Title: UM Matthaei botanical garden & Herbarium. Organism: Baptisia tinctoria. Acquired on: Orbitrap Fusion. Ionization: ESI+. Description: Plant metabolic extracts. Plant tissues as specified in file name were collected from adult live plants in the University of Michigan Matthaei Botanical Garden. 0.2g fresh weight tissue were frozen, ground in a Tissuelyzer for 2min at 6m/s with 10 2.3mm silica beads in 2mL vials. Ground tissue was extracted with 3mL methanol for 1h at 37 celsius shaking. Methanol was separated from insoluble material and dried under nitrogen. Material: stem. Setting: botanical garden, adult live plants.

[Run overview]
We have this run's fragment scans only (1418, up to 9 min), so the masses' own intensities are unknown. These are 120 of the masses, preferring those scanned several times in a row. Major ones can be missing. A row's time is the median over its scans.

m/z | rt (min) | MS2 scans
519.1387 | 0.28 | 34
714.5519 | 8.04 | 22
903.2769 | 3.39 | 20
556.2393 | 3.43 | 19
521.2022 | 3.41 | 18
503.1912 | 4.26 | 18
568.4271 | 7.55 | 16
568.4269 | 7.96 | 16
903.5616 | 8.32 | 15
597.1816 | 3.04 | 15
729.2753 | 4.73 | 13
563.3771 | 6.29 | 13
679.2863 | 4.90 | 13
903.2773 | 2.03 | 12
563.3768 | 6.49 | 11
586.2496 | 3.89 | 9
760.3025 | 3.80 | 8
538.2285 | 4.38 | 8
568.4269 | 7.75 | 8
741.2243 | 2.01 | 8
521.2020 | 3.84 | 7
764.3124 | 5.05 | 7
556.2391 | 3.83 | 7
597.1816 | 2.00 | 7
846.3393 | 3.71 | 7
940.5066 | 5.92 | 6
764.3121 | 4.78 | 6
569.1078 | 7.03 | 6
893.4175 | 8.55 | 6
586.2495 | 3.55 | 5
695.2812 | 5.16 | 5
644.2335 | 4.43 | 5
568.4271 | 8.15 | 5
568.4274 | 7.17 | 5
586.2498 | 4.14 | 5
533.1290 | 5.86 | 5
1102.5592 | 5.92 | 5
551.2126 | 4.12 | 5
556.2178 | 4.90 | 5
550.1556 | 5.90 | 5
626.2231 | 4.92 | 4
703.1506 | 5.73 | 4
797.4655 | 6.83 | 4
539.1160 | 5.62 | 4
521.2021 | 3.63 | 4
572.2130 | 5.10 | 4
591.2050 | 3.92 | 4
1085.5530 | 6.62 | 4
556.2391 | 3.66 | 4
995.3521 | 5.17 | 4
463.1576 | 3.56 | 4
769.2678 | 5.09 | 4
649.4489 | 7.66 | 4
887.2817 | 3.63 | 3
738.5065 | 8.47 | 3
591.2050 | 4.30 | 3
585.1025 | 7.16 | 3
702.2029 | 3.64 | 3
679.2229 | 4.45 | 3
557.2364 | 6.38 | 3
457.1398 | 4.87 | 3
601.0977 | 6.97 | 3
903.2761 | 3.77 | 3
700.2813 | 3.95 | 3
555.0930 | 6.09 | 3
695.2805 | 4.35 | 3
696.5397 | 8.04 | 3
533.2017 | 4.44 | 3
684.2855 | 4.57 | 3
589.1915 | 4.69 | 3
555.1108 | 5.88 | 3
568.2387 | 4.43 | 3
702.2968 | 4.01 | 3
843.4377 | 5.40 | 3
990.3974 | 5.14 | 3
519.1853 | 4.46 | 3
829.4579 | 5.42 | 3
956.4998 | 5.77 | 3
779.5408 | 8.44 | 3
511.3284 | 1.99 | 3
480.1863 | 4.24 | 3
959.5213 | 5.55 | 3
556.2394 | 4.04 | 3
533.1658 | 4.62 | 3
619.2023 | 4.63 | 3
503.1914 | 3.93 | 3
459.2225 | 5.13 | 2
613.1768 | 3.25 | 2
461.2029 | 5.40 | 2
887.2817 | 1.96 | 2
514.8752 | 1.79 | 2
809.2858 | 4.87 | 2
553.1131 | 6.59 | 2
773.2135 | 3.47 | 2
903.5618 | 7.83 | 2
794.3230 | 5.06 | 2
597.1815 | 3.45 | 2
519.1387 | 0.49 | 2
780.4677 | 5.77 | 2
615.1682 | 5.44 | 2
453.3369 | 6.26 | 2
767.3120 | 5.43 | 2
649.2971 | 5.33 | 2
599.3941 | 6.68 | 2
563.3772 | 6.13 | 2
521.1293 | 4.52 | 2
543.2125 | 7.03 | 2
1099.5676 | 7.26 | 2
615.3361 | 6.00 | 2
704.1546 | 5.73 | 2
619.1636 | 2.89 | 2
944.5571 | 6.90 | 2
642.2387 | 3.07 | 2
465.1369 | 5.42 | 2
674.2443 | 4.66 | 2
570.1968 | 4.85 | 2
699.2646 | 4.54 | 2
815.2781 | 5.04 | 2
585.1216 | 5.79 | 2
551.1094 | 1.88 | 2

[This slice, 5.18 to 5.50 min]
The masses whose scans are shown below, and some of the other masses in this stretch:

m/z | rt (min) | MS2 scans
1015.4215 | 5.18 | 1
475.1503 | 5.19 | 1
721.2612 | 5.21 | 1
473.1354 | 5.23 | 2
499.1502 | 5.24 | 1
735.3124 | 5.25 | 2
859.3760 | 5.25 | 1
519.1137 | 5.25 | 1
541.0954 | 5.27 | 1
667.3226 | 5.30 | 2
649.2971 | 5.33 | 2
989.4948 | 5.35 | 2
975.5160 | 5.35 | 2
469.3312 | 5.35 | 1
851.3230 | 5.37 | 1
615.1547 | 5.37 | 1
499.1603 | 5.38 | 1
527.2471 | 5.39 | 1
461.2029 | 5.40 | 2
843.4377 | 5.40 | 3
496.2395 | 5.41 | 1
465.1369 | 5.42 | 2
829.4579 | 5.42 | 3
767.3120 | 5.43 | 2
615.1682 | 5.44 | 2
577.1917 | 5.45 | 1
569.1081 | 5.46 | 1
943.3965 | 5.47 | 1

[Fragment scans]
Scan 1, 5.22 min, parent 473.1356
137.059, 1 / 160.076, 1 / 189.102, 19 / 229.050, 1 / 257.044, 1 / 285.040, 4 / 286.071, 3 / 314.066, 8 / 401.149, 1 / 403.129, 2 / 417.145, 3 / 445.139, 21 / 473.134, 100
Formula candidates: C16H30N2O10PS+ 0.15. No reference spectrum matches.

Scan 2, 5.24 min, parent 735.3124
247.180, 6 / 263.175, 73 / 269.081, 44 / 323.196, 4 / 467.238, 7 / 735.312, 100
Formula candidates: C39H47N2O12+ 0.27. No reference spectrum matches.

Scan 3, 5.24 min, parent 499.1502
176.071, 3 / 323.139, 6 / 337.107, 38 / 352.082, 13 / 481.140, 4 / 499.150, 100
Best ion formula, uncertain: C28H23N2O7+. Estimated probability 0.73.
Possible structures for C28H22N2O7 [M+H]+ (probability): COc1cc2c(O)c3c(c(-c4ccc5c(c4)OCO5)c2cc1OC)C(=O)N(N=Cc1ccccc1O)C3: 12%; not listed: 88%
Fragment ions: m/z 499.150 C28H23N2O7+ precursor; m/z 481.140 C28H21N2O6+ (loss of H2O); m/z 352.082 C19H14NO6+; m/z 337.107 C20H17O5+; m/z 176.071 C10H10NO2+

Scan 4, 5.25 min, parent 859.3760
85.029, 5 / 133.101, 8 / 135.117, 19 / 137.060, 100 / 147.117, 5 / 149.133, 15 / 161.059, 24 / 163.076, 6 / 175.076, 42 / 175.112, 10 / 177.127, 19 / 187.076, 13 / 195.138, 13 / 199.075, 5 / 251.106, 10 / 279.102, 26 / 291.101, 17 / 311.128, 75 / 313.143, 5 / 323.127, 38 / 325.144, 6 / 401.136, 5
Fragments with one fitting formula: 149.133 C11H17+, 147.117 C11H15+, 135.117 C10H15+, 133.101 C10H13+. No formula scored well. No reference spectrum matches.

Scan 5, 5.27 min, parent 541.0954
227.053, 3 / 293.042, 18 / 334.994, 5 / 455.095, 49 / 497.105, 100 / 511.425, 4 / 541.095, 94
Ion C24H22NaO13+, likely [M+Na]+ of C24H22O13; structure open. Estimated probability 0.96.
Possible structures for C24H22O13 [M+Na]+ (probability): O=C(O)CC(=O)OCC1OC(Oc2cc(O)c3c(=O)cc(-c4ccc(O)cc4)oc3c2)C(O)C(O)C1O: 13%; Malonylgenistin, O=C(O)CC(=O)OCC1OC(Oc2cc(O)c3c(=O)c(-c4ccc(O)cc4)coc3c2)C(O)C(O)C1O: 12%; not listed: 75%
Fragment ions: m/z 541.095 C24H22NaO13+ precursor; m/z 497.105 C23H22NaO11+ (loss of CO2); m/z 455.095 C21H20NaO10+ (loss of C3H2O3); m/z 293.042 C15H10NaO5+

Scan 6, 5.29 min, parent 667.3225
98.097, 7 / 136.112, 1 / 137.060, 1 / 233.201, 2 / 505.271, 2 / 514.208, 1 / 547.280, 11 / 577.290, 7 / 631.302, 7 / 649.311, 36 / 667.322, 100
Precursor loses H2O to 649.311, 2 H2O to 631.302. Formula candidates: C36H47N2O10+ 0.65. The first would be C36H46N2O10 as [M+H]+. Assuming C36H47N2O10+: fragments: 649.311 C36H45N2O9+, 631.302 C36H43N2O8+, 577.290 C33H41N2O7+, 547.280 C32H39N2O6+, 505.271 C30H37N2O5+, 233.201 C15H25N2+, 98.097 C6H12N+. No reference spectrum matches.

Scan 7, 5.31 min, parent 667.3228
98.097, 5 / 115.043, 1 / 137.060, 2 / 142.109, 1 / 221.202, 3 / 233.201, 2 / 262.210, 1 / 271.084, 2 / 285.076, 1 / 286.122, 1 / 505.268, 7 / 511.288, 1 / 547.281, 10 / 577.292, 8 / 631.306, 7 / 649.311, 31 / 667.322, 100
Formula only (level 4): C35H41F3N6O4, [M+H]+.
Fragment ions: m/z 667.322 C35H42F3N6O4+ precursor; m/z 649.311 C35H40F3N6O3+ (loss of H2O); m/z 505.268 C28H36F3N2O3+; m/z 286.122 C20H16NO+; m/z 285.076 C17H9N4O+; m/z 271.084 C10H12FN4O4+; m/z 262.210 C13H26F2N3+; m/z 233.201 C15H25N2+; m/z 142.109 C5H12N5+; m/z 137.060 C8H9O2+; m/z 98.097 C6H12N+

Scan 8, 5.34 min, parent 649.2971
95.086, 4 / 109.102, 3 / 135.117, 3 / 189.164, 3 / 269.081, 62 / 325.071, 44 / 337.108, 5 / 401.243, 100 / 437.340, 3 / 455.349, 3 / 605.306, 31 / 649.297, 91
Formula candidates: C32H45N2O12+ 0.31. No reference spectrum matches.

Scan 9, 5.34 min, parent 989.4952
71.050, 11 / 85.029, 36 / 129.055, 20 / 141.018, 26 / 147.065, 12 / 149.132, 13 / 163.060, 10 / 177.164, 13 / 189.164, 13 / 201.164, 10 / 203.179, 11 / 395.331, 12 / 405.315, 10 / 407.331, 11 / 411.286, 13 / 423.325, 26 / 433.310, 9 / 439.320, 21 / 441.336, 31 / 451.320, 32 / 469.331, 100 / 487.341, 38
Ion C48H77O21+, likely [M+H]+ of C48H76O21; structure open. Estimated probability 0.98.
Fragment ions: m/z 487.341 C30H47O5+; m/z 469.331 C30H45O4+; m/z 451.320 C30H43O3+; m/z 441.336 C29H45O3+; m/z 439.320 C29H43O3+; m/z 433.310 C30H41O2+; m/z 423.325 C29H43O2+; m/z 407.331 C29H43O+; m/z 405.315 C29H41O+; m/z 395.331 C28H43O+; m/z 203.179 C15H23+; m/z 201.164 C15H21+; m/z 189.164 C14H21+; m/z 177.164 C13H21+; m/z 163.060 C6H11O5+; m/z 149.132 C11H17+; m/z 147.065 C6H11O4+; m/z 141.018 C6H5O4+; m/z 129.055 C6H9O3+; m/z 85.029 C4H5O2+; m/z 71.050 C4H7O+

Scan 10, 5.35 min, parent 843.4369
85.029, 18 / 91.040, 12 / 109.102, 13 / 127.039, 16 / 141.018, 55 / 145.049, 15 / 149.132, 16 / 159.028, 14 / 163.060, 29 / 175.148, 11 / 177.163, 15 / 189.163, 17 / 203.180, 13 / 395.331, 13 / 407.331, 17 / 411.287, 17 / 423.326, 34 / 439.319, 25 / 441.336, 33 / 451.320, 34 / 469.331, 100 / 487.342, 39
Ion C42H67O17+, likely [M+H]+ of C42H66O17; structure open. Estimated probability 0.92.
Fragment ions: m/z 487.342 C30H47O5+; m/z 469.331 C30H45O4+; m/z 451.320 C30H43O3+; m/z 441.336 C29H45O3+; m/z 439.319 C29H43O3+; m/z 423.326 C29H43O2+; m/z 407.331 C29H43O+; m/z 395.331 C28H43O+; m/z 203.180 C15H23+; m/z 189.163 C14H21+; m/z 177.163 C13H21+; m/z 175.148 C13H19+; m/z 163.060 C6H11O5+; m/z 159.028 C6H7O5+; m/z 149.132 C11H17+; m/z 145.049 C6H9O4+; m/z 141.018 C6H5O4+; m/z 127.039 C6H7O3+; m/z 109.102 C8H13+; m/z 91.040 C3H7O3+; m/z 85.029 C4H5O2+

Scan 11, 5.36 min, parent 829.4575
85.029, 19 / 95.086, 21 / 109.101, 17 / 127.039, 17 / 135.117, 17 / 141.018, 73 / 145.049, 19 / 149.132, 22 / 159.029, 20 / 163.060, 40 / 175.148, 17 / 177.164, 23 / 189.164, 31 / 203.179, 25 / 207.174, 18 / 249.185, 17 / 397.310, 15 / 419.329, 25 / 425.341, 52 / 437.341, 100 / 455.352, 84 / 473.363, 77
[M+H]+ of C42H68O16; a weak lead is CC1(CO)CC2C3=CCC4C5(C)CCC(OC6OC(C(=O)O)C(O)C(O)C6OC6OC(CO)C(O)C(O)C6O)C(C)(CO)C5CCC4(C)C3(C)CCC2(C)C(O)C1O or something close to it. Estimated probability 0.51.
Fragment ions: m/z 473.363 C30H49O4+; m/z 455.352 C30H47O3+; m/z 437.341 C30H45O2+; m/z 425.341 C29H45O2+; m/z 397.310 C27H41O2+; m/z 249.185 C16H25O2+; m/z 207.174 C14H23O+; m/z 203.179 C15H23+; m/z 189.164 C14H21+; m/z 177.164 C13H21+; m/z 175.148 C13H19+; m/z 163.060 C6H11O5+; m/z 159.029 C6H7O5+; m/z 149.132 C11H17+; m/z 145.049 C6H9O4+; m/z 141.018 C6H5O4+; m/z 135.117 C10H15+; m/z 127.039 C6H7O3+; m/z 109.101 C8H13+; m/z 95.086 C7H11+; m/z 85.029 C4H5O2+

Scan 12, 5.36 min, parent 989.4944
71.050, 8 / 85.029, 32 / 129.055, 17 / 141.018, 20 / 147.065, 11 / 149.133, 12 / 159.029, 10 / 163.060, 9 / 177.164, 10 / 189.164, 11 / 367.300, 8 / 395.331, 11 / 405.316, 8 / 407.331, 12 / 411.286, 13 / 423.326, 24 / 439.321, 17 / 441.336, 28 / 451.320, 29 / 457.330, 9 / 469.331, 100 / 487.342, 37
Ion C48H77O21+, likely [M+H]+ of C48H76O21; structure open. Estimated probability 0.98.
Fragment ions: m/z 487.342 C30H47O5+; m/z 469.331 C30H45O4+; m/z 457.330 C29H45O4+; m/z 451.320 C30H43O3+; m/z 441.336 C29H45O3+; m/z 439.321 C29H43O3+; m/z 423.326 C29H43O2+; m/z 407.331 C29H43O+; m/z 405.316 C29H41O+; m/z 395.331 C28H43O+; m/z 367.300 C26H39O+; m/z 189.164 C14H21+; m/z 177.164 C13H21+; m/z 163.060 C6H11O5+; m/z 159.029 C6H7O5+; m/z 149.133 C11H17+; m/z 147.065 C6H11O4+; m/z 141.018 C6H5O4+; m/z 129.055 C6H9O3+; m/z 85.029 C4H5O2+; m/z 71.050 C4H7O+

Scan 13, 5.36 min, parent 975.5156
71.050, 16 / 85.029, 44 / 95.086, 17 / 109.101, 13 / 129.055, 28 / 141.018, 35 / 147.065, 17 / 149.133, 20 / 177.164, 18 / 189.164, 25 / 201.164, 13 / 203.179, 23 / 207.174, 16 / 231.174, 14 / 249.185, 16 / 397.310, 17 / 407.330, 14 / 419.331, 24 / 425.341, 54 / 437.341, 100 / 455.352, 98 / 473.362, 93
[M+H]+ of C48H78O20; a weak lead is CC1OC(OC2C(OC3C(OC4CCC5(C)C(CCC6(C)C5CC=C5C7CC(C)(CO)C(O)C(O)C7(C)CCC56C)C4(C)CO)OC(C(=O)O)C(O)C3O)OC(CO)C(O)C2O)C(O)C(O)C1O or something close to it. Estimated probability 0.52. Likely class: Prenol lipids.
Fragment ions: m/z 473.362 C30H49O4+; m/z 455.352 C30H47O3+; m/z 437.341 C30H45O2+; m/z 425.341 C29H45O2+; m/z 419.331 C30H43O+; m/z 407.330 C29H43O+; m/z 397.310 C27H41O2+; m/z 249.185 C16H25O2+; m/z 231.174 C16H23O+; m/z 207.174 C14H23O+; m/z 203.179 C15H23+; m/z 201.164 C15H21+; m/z 189.164 C14H21+; m/z 177.164 C13H21+; m/z 149.133 C11H17+; m/z 147.065 C6H11O4+; m/z 141.018 C6H5O4+; m/z 129.055 C6H9O3+; m/z 109.101 C8H13+; m/z 95.086 C7H11+; m/z 85.029 C4H5O2+; m/z 71.050 C4H7O+

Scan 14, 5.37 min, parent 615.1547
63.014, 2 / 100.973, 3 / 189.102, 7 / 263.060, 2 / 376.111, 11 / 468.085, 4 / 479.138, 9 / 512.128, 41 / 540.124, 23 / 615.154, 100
Precursor loses C2H5NO2 to 540.124. Formula candidates: C20H32N4O16P+ 0.29; C31H27N4O8S+ 0.08. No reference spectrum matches.

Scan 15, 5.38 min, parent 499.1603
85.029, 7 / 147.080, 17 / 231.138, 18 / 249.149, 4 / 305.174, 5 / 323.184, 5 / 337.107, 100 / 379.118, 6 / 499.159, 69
Best ion formula, uncertain: C26H27O10+. May be an in-source fragment. Estimated probability 0.80.
Fragment ions: m/z 499.159 C26H27O10+ precursor; m/z 379.118 C22H19O6+; m/z 337.107 C20H17O5+; m/z 231.138 C15H19O2+; m/z 147.080 C10H11O+; m/z 85.029 C4H5O2+

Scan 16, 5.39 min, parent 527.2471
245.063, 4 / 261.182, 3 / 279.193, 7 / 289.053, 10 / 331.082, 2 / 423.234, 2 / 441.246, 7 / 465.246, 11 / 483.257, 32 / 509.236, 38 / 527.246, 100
Ion C24H40NaO11+, likely [M+Na]+ of C24H40O11; structure open. Estimated probability 0.74.
Fragment ions: m/z 527.246 C24H40NaO11+ precursor; m/z 509.236 C24H38NaO10+ (loss of H2O); m/z 483.257 C23H40NaO9+ (loss of CO2); m/z 465.246 C23H38NaO8+ (loss of CH2O3); m/z 441.246 C21H38NaO8+ (loss of C3H2O3); m/z 423.234 C21H36NaO7+; m/z 289.053 C9H14NaO9+; m/z 279.193 C15H28NaO3+; m/z 261.182 C15H26NaO2+; m/z 245.063 C8H14NaO7+

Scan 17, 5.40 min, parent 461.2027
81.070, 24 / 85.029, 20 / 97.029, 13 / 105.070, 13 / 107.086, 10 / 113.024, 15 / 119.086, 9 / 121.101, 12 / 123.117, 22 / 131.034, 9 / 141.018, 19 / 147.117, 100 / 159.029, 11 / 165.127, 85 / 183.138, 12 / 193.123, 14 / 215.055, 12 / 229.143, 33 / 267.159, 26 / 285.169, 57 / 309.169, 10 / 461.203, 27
Best ion formula, uncertain: C21H33O11+. Estimated probability 0.78.
Fragment ions: m/z 461.203 C21H33O11+ precursor; m/z 309.169 C17H25O5+; m/z 285.169 C15H25O5+; m/z 267.159 C15H23O4+; m/z 229.143 C12H21O4+; m/z 215.055 C9H11O6+; m/z 193.123 C12H17O2+; m/z 183.138 C11H19O2+; m/z 165.127 C11H17O+; m/z 159.029 C6H7O5+; m/z 147.117 C11H15+; m/z 141.018 C6H5O4+; m/z 131.034 C5H7O4+; m/z 123.117 C9H15+; m/z 121.101 C9H13+; m/z 119.086 C9H11+; m/z 113.024 C5H5O3+; m/z 107.086 C8H11+; m/z 105.070 C8H9+; m/z 97.029 C5H5O2+; m/z 85.029 C4H5O2+; m/z 81.070 C6H9+

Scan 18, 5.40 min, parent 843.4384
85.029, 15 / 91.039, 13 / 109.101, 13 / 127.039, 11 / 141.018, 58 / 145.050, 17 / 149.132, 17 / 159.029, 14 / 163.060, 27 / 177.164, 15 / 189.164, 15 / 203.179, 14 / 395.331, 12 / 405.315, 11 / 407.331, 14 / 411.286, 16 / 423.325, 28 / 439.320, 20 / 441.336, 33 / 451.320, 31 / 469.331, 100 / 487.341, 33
Ion C42H67O17+, likely [M+H]+ of C42H66O17; structure open. Estimated probability 0.92.
Fragment ions: m/z 487.341 C30H47O5+; m/z 469.331 C30H45O4+; m/z 451.320 C30H43O3+; m/z 441.336 C29H45O3+; m/z 439.320 C29H43O3+; m/z 423.325 C29H43O2+; m/z 407.331 C29H43O+; m/z 405.315 C29H41O+; m/z 395.331 C28H43O+; m/z 203.179 C15H23+; m/z 189.164 C14H21+; m/z 177.164 C13H21+; m/z 163.060 C6H11O5+; m/z 159.029 C6H7O5+; m/z 149.132 C11H17+; m/z 145.050 C6H9O4+; m/z 141.018 C6H5O4+; m/z 127.039 C6H7O3+; m/z 109.101 C8H13+; m/z 91.039 C3H7O3+; m/z 85.029 C4H5O2+

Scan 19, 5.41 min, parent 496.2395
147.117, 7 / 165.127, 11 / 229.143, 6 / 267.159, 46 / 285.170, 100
Ion C21H38NO12+, likely [M+NH4]+ of C21H34O12; structure open. Estimated probability 0.94.
Fragment ions: m/z 285.170 C15H25O5+; m/z 267.159 C15H23O4+; m/z 229.143 C12H21O4+; m/z 165.127 C11H17O+; m/z 147.117 C11H15+

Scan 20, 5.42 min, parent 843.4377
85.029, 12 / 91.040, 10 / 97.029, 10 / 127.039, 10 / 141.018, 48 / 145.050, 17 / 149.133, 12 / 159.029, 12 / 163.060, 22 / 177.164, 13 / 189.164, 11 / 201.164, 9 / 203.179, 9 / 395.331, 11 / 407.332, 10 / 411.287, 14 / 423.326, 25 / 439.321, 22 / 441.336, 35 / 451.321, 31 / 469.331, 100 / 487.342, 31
Ion C42H67O17+, likely [M+H]+ of C42H66O17; structure open. Estimated probability 0.92.
Fragment ions: m/z 487.342 C30H47O5+; m/z 469.331 C30H45O4+; m/z 451.321 C30H43O3+; m/z 441.336 C29H45O3+; m/z 439.321 C29H43O3+; m/z 423.326 C29H43O2+; m/z 407.332 C29H43O+; m/z 395.331 C28H43O+; m/z 203.179 C15H23+; m/z 201.164 C15H21+; m/z 189.164 C14H21+; m/z 177.164 C13H21+; m/z 163.060 C6H11O5+; m/z 159.029 C6H7O5+; m/z 149.133 C11H17+; m/z 145.050 C6H9O4+; m/z 141.018 C6H5O4+; m/z 127.039 C6H7O3+; m/z 97.029 C5H5O2+; m/z 91.040 C3H7O3+; m/z 85.029 C4H5O2+

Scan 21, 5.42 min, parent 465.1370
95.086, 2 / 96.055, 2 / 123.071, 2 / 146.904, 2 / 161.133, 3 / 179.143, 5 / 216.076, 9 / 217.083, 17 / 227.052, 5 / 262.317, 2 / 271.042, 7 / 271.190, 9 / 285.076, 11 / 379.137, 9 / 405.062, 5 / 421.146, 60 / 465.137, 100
Ion C20H26NaO11+, likely [M+Na]+ of C20H26O11; structure open. Estimated probability 0.93.
Possible structures for C20H26O11 [M+Na]+ (probability): CC=Cc1cc(OC)c(OC2OC(COC(=O)CC(=O)O)C(O)C(O)C2O)c(OC)c1 (in silico): 18%; not listed: 82%
Fragment ions: m/z 465.137 C20H26NaO11+ precursor; m/z 421.146 C19H26NaO9+ (loss of CO2); m/z 379.137 C17H24NaO8+ (loss of C3H2O3); m/z 271.042 C9H12NaO8+; m/z 227.052 C8H12NaO6+; m/z 217.083 C11H14NaO3+; m/z 216.076 C11H13NaO3+•; m/z 179.143 C12H19O+; m/z 161.133 C12H17+

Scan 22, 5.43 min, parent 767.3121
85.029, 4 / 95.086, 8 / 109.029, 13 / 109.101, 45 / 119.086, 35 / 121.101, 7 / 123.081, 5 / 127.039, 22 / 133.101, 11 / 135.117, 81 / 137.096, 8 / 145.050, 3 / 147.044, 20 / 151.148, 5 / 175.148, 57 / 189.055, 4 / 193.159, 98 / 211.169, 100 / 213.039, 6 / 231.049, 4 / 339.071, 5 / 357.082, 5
Fragments with one fitting formula: 137.096 C9H13O+, 135.117 C10H15+, 133.101 C10H13+, 127.039 C6H7O3+, 121.101 C9H13+, 119.086 C9H11+, 109.101 C8H13+, 109.029 C6H5O2+, 95.086 C7H11+. No formula scored well. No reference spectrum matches.

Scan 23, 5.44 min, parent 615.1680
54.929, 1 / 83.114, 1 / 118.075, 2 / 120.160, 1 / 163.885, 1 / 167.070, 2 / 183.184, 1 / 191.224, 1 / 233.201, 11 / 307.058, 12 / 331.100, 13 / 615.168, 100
Ion C28H32NaO14+, likely [M+Na]+ of C28H32O14; structure open. Estimated probability 0.97.
Possible structures for C28H32O14 [M+Na]+ (probability): COc1cc(O)c2c(=O)cc(-c3ccc(OC4OC(COC5OC(C)C(O)C(O)C5O)C(O)C(O)C4O)cc3)oc2c1: 6%; Biochanin A 7-O-rutinoside, COc1ccc(-c2coc3cc(OC4OC(COC5OC(C)C(O)C(O)C5O)C(O)C(O)C4O)cc(O)c3c2=O)cc1: 6%; Acacetin-7-O-rutinoside, COc1ccc(-c2cc(=O)c3c(O)cc(OC4OC(COC5OC(C)C(O)C(O)C5O)C(O)C(O)C4O)cc3o2)cc1: 5%; not listed: 83%
Fragment ions: m/z 615.168 C28H32NaO14+ precursor; m/z 331.100 C12H20NaO9+; m/z 307.058 C16H12NaO5+; m/z 167.070 C9H11O3+

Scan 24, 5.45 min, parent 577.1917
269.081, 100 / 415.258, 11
Ion formula C28H33O13+; adduct and structure open. Estimated probability 0.90.
Possible structures for C28H32O13 [M+H]+ (probability): Formononetin 7-O-rutinoside, COc1ccc(-c2coc3cc(OC4OC(COC5OC(C)C(O)C(O)C5O)C(O)C(O)C4O)ccc3c2=O)cc1: 8%; COc1ccc(-c2cc(=O)c3ccc(OC4OC(COC5OC(C)C(O)C(O)C5O)C(O)C(O)C4O)cc3o2)cc1: 5%; C=C1C=C(c2ccc(O)cc2)Oc2cc(OC3OC(CO)C(O)C(O)C3OC3OC(C)C(O)C(O)C3O)cc(O)c21: 4%; not listed: 83%
Fragment ions: m/z 269.081 C16H13O4+

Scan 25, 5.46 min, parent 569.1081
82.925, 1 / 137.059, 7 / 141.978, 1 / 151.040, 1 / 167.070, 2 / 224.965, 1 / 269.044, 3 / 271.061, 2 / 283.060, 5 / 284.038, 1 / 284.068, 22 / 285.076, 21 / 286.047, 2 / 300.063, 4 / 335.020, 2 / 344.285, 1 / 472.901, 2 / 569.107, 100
Ion C31H21O11+, likely [M+H]+ of C31H20O11; structure open. Estimated probability 0.96.
Fragment ions: m/z 569.107 C31H21O11+ precursor; m/z 300.063 C16H12O6+•; m/z 286.047 C15H10O6+•; m/z 285.076 C16H13O5+; m/z 284.068 C16H12O5+•; m/z 283.060 C16H11O5+; m/z 271.061 C15H11O5+; m/z 269.044 C15H9O5+; m/z 151.040 C8H7O3+; m/z 137.059 C8H9O2+

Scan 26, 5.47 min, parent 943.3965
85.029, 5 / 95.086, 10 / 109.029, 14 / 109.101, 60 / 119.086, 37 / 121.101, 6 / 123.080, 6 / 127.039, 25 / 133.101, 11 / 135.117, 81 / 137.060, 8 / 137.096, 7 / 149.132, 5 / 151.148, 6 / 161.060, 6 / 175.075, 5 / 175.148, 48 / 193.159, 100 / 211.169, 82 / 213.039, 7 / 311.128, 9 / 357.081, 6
Fragments with one fitting formula: 151.148 C11H19+, 137.096 C9H13O+, 135.117 C10H15+, 133.101 C10H13+, 127.039 C6H7O3+, 123.080 C8H11O+, 121.101 C9H13+, 119.086 C9H11+, 109.101 C8H13+, 109.029 C6H5O2+, 95.086 C7H11+. No formula scored well. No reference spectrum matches.

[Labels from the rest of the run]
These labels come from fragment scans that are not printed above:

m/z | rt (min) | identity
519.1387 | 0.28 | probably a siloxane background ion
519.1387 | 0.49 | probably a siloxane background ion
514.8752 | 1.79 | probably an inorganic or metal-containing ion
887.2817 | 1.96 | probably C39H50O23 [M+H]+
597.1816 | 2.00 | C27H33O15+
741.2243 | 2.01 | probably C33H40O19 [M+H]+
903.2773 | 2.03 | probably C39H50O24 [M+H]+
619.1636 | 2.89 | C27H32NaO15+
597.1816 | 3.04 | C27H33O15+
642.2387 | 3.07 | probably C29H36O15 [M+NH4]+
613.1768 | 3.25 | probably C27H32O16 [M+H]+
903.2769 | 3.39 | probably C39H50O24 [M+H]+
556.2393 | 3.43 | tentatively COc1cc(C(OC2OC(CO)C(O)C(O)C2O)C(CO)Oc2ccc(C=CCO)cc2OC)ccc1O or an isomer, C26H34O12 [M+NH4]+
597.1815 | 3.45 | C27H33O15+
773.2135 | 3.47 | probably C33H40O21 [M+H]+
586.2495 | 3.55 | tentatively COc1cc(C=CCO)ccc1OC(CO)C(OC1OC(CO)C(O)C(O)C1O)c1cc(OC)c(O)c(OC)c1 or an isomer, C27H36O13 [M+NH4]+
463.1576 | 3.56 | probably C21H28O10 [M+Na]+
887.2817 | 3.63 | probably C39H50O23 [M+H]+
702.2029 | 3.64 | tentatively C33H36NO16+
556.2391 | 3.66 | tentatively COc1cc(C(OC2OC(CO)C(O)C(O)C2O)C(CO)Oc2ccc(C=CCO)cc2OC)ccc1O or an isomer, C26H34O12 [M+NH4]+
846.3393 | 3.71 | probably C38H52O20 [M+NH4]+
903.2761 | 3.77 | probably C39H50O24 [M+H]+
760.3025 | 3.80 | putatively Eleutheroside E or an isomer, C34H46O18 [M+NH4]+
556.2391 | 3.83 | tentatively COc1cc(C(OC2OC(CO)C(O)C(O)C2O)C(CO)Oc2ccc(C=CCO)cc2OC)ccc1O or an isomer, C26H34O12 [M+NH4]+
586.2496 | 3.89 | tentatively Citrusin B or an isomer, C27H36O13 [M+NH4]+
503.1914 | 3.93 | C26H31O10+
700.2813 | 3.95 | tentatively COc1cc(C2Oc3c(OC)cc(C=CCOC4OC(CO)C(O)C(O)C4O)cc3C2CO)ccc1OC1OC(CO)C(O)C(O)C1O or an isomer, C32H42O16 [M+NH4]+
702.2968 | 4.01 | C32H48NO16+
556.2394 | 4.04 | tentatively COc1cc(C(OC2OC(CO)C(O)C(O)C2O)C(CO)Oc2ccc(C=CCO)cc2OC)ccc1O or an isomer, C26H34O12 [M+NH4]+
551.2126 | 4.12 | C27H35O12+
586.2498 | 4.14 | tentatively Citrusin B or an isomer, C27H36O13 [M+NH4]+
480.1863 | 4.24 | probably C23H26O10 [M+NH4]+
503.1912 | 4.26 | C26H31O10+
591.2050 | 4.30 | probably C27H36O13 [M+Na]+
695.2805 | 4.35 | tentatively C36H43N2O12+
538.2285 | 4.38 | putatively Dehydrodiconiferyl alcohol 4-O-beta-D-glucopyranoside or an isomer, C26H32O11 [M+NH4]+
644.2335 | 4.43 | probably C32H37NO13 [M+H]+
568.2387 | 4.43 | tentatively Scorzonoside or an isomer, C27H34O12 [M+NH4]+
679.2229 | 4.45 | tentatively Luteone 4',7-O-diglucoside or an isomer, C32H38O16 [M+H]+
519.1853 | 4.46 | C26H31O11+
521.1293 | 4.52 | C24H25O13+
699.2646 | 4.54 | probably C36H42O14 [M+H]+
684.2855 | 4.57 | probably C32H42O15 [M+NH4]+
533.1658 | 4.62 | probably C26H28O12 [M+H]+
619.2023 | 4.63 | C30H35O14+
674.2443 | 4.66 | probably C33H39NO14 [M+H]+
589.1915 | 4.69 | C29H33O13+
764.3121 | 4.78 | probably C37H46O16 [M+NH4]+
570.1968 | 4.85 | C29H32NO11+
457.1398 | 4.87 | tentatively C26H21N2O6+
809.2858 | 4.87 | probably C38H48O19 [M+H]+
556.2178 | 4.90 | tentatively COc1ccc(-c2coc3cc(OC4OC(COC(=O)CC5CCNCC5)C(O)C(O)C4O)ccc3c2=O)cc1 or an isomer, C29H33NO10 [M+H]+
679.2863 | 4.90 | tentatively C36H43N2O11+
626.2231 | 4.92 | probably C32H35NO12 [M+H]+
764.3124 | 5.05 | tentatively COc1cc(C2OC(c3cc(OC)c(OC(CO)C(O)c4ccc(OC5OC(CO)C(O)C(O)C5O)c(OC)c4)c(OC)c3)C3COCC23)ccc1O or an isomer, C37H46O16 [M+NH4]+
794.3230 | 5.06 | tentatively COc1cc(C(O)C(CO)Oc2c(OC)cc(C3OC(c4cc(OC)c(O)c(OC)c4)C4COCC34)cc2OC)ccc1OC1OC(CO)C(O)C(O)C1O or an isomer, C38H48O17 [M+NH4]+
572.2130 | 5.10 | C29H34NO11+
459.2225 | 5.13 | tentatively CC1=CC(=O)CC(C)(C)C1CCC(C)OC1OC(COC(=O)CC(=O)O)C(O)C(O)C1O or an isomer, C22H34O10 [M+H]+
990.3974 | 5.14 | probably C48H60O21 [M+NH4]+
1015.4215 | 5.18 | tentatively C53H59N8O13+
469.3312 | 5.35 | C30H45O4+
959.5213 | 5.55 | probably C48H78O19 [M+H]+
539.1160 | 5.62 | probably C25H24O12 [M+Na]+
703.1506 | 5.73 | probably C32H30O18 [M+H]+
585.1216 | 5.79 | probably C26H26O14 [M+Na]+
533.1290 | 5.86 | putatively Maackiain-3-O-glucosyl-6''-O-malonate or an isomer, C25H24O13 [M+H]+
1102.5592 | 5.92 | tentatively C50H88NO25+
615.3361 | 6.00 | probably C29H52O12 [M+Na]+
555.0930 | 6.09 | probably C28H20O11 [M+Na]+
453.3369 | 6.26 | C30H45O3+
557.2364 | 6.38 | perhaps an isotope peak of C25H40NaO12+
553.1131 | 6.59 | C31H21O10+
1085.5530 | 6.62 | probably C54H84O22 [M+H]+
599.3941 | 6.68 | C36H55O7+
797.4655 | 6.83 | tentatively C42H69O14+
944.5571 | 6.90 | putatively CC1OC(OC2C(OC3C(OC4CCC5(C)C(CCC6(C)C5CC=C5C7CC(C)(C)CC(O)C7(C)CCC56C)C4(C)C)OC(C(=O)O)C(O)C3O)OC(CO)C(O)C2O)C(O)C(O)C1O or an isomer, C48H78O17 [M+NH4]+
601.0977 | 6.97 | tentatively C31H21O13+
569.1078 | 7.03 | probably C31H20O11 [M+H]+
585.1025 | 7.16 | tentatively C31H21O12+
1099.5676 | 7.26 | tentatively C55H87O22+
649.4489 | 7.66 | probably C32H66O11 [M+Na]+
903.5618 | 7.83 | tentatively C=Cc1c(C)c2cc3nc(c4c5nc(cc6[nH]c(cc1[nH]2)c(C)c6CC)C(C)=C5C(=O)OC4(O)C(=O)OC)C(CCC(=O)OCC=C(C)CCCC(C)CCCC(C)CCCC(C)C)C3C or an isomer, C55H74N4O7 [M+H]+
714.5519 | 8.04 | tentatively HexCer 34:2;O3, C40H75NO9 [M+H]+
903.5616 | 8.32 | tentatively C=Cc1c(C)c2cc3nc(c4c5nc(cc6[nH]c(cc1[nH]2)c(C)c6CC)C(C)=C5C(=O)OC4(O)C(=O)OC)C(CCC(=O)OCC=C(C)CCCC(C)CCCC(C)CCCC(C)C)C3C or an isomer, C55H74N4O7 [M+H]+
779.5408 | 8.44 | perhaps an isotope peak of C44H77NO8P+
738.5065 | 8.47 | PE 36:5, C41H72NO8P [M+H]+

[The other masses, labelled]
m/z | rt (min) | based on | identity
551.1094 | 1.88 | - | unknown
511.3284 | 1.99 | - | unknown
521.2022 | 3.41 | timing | probably [M+H-H2O]+ of the molecule that gives 556.2393 (C26H34O12)
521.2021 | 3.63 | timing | probably [M+H-H2O]+ of the molecule that gives 556.2391 (C26H34O12)
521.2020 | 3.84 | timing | probably [M+H-H2O]+ of the molecule that gives 556.2391 (C26H34O12)
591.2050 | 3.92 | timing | probably [M+Na]+ of the molecule that gives 586.2496 (tentatively Citrusin B or an isomer)
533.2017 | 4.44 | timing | probably [M+H-H2O]+ of the molecule that gives 568.2387 (tentatively Scorzonoside or an isomer)
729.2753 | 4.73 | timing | probably [M+H-H2O]+ of the molecule that gives 764.3121 (C37H46O16)
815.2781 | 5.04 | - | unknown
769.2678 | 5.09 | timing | probably [M+Na]+ of the molecule that gives 764.3124 (C37H46O16)
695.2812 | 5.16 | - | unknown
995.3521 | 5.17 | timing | probably [M+Na]+ of the molecule that gives 990.3974 (C48H60O21)
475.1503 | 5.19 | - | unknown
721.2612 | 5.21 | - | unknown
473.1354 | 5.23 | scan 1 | unknown
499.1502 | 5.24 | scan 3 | tentatively C28H23N2O7+
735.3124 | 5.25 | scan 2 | unknown
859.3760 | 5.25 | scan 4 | unknown
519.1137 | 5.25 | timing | probably [M+H]+ of the molecule that gives 541.0954 (C24H22O13)
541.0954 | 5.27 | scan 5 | probably C24H22O13 [M+Na]+
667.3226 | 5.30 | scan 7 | probably C35H41F3N6O4 [M+H]+
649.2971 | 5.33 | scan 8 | unknown
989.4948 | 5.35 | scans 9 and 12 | probably C48H76O21 [M+H]+
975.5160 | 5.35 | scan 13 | tentatively CC1OC(OC2C(OC3C(OC4CCC5(C)C(CCC6(C)C5CC=C5C7CC(C)(CO)C(O)C(O)C7(C)CCC56C)C4(C)CO)OC(C(=O)O)C(O)C3O)OC(CO)C(O)C2O)C(O)C(O)C1O or an isomer, C48H78O20 [M+H]+
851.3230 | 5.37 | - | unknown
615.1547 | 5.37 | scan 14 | unknown
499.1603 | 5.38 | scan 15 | tentatively C26H27O10+
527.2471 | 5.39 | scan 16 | probably C24H40O11 [M+Na]+
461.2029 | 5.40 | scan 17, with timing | probably [M+H-H2O]+ of the molecule that gives 496.2395 (C21H34O12)
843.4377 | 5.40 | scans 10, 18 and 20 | probably C42H66O17 [M+H]+
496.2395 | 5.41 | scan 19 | probably C21H34O12 [M+NH4]+
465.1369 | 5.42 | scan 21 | probably C20H26O11 [M+Na]+
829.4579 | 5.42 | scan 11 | tentatively CC1(CO)CC2C3=CCC4C5(C)CCC(OC6OC(C(=O)O)C(O)C(O)C6OC6OC(CO)C(O)C(O)C6O)C(C)(CO)C5CCC4(C)C3(C)CCC2(C)C(O)C1O or an isomer, C42H68O16 [M+H]+
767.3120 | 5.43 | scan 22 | unknown
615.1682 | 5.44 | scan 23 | probably C28H32O14 [M+Na]+
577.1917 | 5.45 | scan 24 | C28H33O13+
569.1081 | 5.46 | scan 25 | probably C31H20O11 [M+H]+
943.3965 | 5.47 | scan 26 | unknown
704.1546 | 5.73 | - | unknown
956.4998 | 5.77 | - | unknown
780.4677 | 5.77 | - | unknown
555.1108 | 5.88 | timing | probably [M+Na]+ of the molecule that gives 533.1290 (putatively Maackiain-3-O-glucosyl-6''-O-malonate or an isomer)
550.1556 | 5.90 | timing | probably [M+NH4]+ of the molecule that gives 533.1290 (putatively Maackiain-3-O-glucosyl-6''-O-malonate or an isomer)
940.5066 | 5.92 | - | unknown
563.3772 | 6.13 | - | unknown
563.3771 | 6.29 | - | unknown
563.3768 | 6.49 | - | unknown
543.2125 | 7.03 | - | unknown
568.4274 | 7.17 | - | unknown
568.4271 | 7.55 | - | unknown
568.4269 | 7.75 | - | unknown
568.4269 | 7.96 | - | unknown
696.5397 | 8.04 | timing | probably [M+H-H2O]+ of the molecule that gives 714.5519 (tentatively HexCer 34:2;O3)
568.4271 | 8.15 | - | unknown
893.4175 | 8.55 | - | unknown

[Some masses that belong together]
- At 3.43 min, 2 masses probably come from one molecule, tentatively COc1cc(C(OC2OC(CO)C(O)C(O)C2O)C(CO)Oc2ccc(C=CCO)cc2OC)ccc1O or an isomer (C26H34O12): 556.2393 [M+NH4]+ and 521.2022 [M+H-H2O]+.
- At 3.66 min, 2 masses probably come from one molecule, tentatively COc1cc(C(OC2OC(CO)C(O)C(O)C2O)C(CO)Oc2ccc(C=CCO)cc2OC)ccc1O or an isomer (C26H34O12): 556.2391 [M+NH4]+ and 521.2021 [M+H-H2O]+.
- At 3.83 min, 2 masses probably come from one molecule, tentatively COc1cc(C(OC2OC(CO)C(O)C(O)C2O)C(CO)Oc2ccc(C=CCO)cc2OC)ccc1O or an isomer (C26H34O12): 556.2391 [M+NH4]+ and 521.2020 [M+H-H2O]+.
- At 3.89 min, 2 masses probably come from one molecule, tentatively Citrusin B or an isomer (C27H36O13): 586.2496 [M+NH4]+ and 591.2050 [M+Na]+.
- At 4.43 min, 2 masses probably come from one molecule, tentatively Scorzonoside or an isomer (C27H34O12): 568.2387 [M+NH4]+ and 533.2017 [M+H-H2O]+.
- At 4.78 min, 2 masses probably come from one molecule, C37H46O16: 764.3121 [M+NH4]+ and 729.2753 [M+H-H2O]+.
- At 5.05 min, 2 masses probably come from one molecule, tentatively COc1cc(C2OC(c3cc(OC)c(OC(CO)C(O)c4ccc(OC5OC(CO)C(O)C(O)C5O)c(OC)c4)c(OC)c3)C3COCC23)ccc1O or an isomer (C37H46O16): 764.3124 [M+NH4]+ and 769.2678 [M+Na]+.
- At 5.14 min, 2 masses probably come from one molecule, C48H60O21: 990.3974 [M+NH4]+ and 995.3521 [M+Na]+.
- At 5.27 min, 2 masses probably come from one molecule, C24H22O13: 541.0954 [M+Na]+ and 519.1137 [M+H]+.
- At 5.41 min, 2 masses probably come from one molecule, C21H34O12: 496.2395 [M+NH4]+ and 461.2029 [M+H-H2O]+.
- At 5.86 min, 3 masses probably come from one molecule, putatively Maackiain-3-O-glucosyl-6''-O-malonate or an isomer (C25H24O13): 533.1290 [M+H]+, 555.1108 [M+Na]+ and 550.1556 [M+NH4]+.
- At 8.04 min, 2 masses probably come from one molecule, tentatively HexCer 34:2;O3 (C40H75NO9): 714.5519 [M+H]+ and 696.5397 [M+H-H2O]+.